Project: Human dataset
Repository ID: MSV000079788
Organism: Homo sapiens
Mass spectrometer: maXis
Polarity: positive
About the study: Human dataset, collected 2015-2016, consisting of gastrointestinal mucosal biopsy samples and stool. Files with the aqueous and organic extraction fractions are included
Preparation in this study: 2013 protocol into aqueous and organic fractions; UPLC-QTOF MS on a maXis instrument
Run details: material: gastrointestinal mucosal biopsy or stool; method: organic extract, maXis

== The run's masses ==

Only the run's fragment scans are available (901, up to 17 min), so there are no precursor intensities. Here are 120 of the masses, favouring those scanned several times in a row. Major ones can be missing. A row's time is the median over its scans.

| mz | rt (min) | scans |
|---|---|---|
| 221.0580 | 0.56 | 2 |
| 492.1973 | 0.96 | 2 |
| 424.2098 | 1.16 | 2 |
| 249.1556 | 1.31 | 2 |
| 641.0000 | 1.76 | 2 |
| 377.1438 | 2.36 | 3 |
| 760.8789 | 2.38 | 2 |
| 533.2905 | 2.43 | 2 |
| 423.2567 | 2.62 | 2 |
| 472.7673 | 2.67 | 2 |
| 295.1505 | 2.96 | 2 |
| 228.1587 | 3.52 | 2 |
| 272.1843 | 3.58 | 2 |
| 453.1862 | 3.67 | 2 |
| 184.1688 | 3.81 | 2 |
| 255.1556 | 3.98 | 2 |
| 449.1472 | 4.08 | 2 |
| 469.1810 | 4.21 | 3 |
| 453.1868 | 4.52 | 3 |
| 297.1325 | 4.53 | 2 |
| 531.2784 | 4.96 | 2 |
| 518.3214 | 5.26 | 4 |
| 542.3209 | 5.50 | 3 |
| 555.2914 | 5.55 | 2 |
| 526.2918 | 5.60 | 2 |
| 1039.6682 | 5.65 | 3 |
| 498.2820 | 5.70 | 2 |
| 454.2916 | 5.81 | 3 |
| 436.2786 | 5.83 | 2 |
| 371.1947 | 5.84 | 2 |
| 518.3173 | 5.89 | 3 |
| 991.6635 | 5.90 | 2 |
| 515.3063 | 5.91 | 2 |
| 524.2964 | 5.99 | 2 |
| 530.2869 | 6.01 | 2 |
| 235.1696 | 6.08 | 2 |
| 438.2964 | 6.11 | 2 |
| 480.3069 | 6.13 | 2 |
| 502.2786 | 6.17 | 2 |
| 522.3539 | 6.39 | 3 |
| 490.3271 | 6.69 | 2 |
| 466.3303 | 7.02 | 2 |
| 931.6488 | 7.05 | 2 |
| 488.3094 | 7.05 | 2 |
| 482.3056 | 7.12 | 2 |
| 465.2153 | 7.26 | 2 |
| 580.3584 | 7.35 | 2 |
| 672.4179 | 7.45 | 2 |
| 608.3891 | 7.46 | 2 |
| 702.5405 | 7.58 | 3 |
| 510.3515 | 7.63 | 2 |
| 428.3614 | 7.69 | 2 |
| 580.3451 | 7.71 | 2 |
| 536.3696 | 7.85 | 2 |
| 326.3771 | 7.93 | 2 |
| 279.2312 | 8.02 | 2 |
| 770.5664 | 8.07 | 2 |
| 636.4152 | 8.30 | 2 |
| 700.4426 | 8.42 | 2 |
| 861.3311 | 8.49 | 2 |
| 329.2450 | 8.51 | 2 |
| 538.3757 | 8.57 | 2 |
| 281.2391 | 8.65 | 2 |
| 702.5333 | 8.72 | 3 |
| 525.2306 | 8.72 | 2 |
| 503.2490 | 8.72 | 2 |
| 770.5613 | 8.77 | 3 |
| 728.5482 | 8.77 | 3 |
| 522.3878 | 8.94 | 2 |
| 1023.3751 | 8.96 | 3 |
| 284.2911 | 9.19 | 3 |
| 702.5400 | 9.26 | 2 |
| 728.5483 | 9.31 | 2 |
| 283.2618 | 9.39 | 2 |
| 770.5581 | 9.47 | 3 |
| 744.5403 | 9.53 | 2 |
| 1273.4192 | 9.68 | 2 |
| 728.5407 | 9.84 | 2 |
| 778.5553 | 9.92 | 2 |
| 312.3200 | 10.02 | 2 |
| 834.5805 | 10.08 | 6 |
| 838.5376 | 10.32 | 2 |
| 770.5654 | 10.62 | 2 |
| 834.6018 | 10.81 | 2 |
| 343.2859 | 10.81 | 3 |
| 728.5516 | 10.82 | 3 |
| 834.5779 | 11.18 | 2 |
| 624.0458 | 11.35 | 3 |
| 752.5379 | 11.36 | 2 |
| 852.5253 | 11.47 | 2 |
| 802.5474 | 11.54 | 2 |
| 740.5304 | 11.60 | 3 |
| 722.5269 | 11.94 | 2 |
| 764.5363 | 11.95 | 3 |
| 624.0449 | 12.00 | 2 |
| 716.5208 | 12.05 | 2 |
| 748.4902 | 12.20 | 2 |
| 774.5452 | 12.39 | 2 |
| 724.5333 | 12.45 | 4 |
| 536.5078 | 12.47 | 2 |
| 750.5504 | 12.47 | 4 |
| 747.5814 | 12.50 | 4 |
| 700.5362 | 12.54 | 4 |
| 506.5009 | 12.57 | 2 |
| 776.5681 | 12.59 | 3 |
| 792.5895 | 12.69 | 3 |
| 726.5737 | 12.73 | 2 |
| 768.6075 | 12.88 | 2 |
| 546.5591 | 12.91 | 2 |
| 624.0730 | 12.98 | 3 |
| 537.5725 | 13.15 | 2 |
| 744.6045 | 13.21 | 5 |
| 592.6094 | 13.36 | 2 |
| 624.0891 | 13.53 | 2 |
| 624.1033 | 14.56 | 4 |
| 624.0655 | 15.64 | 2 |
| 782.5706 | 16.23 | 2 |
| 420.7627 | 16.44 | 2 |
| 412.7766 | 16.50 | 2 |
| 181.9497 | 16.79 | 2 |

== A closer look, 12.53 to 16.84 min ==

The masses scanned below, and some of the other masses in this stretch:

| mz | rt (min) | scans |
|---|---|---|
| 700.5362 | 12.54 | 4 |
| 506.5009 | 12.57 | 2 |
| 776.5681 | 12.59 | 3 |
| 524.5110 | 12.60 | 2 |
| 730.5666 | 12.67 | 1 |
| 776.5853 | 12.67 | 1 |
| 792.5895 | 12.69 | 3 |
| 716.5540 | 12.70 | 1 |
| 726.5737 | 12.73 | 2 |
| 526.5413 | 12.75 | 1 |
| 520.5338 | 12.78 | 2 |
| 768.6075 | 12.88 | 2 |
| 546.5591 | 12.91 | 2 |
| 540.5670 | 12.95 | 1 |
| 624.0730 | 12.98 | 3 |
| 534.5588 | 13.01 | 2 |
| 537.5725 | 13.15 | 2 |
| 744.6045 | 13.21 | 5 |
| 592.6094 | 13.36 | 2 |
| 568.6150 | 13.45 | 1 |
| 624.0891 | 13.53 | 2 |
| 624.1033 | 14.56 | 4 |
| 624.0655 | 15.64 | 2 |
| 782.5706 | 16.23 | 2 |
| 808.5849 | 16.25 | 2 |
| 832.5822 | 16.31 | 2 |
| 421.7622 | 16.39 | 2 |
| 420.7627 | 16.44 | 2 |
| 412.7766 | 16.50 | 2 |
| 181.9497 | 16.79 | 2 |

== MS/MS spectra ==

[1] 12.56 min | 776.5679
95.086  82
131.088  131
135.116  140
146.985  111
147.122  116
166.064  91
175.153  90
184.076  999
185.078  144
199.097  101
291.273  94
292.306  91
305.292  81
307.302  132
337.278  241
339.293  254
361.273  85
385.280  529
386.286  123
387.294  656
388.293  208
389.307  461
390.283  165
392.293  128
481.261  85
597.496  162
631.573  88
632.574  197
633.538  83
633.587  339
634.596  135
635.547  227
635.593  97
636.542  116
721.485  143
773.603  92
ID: Precursor loses C2H8NO4P to 635.547. By mass alone: 135.116 C10H15+, 95.086 C7H11+.

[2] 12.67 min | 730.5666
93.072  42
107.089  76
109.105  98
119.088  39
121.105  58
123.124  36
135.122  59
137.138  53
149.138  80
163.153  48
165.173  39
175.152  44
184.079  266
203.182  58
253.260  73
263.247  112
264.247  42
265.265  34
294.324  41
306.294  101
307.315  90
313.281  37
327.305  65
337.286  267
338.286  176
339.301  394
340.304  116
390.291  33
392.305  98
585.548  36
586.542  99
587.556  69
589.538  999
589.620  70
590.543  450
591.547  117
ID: Ion formula probably C41H81NO7P+. This scan alone may not settle the call.

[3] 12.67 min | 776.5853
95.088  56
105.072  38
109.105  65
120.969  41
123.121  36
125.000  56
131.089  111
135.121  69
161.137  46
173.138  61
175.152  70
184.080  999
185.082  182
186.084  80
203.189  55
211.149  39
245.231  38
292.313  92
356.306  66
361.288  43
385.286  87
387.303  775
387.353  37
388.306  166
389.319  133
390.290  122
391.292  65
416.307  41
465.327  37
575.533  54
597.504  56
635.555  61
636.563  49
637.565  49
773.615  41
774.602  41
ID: Ion formula probably C42H83NO9P+. This scan alone may not settle the call. Confidence 0.63.
Fragment ions: 637.565: C40H78O3P+ (C2H5NO6 lost) | 636.563: C36H79NO5P+ (C6H4O4 lost) | 635.555: C40H75O5+ (C2H8NO4P lost) | 597.504: C36H69O6+ (C6H14NO3P lost) | 125.000: C2H6O4P+ | 120.969: C2H2O4P+

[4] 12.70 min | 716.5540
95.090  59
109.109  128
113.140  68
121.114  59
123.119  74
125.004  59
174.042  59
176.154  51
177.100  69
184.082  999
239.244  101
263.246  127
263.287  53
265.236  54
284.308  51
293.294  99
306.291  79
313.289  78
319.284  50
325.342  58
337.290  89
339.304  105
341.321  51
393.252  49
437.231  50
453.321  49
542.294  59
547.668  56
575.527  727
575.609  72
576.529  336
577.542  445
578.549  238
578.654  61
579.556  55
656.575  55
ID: Ion formula probably C40H79NO7P+. Confidence 0.52.
Fragment ions: 578.549: C37H72NO3+ (C3H7O4P lost) | 341.321: C25H41+ | 339.304: C25H39+ | 337.290: C25H37+ | 325.342: C22H45O+ | 319.284: C18H39O4+ | 313.289: C23H37+

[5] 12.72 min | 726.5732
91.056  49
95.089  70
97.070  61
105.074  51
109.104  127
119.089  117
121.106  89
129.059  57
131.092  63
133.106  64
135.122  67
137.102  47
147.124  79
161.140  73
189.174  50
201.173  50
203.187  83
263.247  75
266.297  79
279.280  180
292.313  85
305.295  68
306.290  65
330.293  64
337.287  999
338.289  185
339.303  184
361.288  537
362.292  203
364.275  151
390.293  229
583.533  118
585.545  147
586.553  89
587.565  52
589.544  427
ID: By mass alone: 161.140 C6H17N4O+, 147.124 C5H15N4O+.

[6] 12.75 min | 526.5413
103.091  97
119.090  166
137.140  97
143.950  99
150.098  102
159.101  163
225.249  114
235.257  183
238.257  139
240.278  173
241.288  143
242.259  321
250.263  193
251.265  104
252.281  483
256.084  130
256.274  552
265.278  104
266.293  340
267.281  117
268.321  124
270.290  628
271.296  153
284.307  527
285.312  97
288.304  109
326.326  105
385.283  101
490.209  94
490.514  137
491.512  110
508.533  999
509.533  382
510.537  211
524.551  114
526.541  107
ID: Precursor loses H2O to 508.533.

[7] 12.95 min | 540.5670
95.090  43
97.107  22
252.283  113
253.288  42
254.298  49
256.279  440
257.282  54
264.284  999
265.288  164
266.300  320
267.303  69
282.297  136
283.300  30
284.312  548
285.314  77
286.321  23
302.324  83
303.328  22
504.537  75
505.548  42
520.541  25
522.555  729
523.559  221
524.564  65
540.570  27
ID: Ion formula probably C35H74NO2+. Some main peaks are unassigned, so the spectrum may be mixed.

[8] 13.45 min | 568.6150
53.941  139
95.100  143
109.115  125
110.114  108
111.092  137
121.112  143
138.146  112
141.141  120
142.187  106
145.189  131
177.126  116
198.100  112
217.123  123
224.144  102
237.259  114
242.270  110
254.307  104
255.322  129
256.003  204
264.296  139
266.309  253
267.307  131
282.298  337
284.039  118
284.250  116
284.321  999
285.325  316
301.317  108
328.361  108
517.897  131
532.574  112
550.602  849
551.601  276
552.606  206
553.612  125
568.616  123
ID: Precursor loses H2O to 550.602. By mass alone: 111.092 C6H11N2+.

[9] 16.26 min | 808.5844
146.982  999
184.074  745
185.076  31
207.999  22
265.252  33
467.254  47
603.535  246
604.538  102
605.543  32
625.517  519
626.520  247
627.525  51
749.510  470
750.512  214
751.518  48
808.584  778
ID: A weak lead: PC 38:5, C46H82NO8P, [M+H]+. This scan alone may not settle the call. Confidence 0.65.
Fragment ions: 808.584: C46H83NO8P+ precursor | 749.510: C43H74O8P+ (C3H9N lost) | 603.535: C39H71O4+ | 467.254: C25H40O6P+ | 146.982: C4H4O4P+

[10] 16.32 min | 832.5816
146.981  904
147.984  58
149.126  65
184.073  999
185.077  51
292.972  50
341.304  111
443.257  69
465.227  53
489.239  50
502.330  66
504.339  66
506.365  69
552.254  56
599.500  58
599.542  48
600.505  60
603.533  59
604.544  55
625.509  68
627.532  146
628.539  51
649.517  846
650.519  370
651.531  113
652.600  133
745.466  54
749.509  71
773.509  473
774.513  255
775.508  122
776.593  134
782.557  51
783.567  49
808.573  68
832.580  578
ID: Ion formula probably C46H84NNaO8P+. Confidence 0.61. Likely class: Glycerophospholipids.
Fragment ions: 832.580: C46H84NNaO8P+ precursor | 773.509: C43H75NaO8P+ (C3H9N lost) | 745.466: C41H71NaO8P+ (C5H13N lost) | 599.542: C40H71O3+ | 341.304: C21H41O3+ | 146.981: C2H5NaO4P+

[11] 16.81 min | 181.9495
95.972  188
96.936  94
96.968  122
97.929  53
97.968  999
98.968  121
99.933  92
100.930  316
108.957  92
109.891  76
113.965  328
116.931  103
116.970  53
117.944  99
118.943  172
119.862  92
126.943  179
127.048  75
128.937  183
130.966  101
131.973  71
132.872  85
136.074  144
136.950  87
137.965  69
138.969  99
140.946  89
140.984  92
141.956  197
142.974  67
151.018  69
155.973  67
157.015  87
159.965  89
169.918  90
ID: Likely inorganic or metal-containing ion. Confidence 0.80.

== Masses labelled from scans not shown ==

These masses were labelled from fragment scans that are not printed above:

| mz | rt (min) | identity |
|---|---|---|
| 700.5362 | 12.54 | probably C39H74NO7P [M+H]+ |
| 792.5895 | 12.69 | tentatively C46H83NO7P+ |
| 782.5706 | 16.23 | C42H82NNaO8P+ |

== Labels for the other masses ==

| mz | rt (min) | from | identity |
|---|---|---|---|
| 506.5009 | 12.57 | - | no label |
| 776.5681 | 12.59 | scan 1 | no label |
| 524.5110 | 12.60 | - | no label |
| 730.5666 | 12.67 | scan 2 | tentatively C41H81NO7P+ |
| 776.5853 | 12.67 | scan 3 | tentatively C42H83NO9P+ |
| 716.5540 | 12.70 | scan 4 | tentatively C40H79NO7P+ |
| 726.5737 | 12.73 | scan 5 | no label |
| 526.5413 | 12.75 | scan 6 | no label |
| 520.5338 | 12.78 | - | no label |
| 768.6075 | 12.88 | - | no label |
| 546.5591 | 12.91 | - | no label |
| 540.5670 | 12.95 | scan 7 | tentatively C35H74NO2+ (the spectrum may be mixed) |
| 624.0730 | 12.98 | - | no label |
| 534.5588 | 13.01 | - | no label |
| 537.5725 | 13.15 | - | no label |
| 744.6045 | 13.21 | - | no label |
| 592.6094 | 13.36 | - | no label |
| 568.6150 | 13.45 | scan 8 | no label |
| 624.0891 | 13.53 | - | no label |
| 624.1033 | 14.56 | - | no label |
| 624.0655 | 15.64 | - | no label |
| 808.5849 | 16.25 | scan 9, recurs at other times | tentatively PC 38:5, C46H82NO8P [M+H]+ (perhaps background, or a peak's tail) |
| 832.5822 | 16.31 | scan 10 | tentatively C46H84NNaO8P+ |
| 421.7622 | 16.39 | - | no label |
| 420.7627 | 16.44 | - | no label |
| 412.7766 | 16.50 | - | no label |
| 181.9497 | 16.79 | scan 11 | probably an inorganic or metal-containing ion |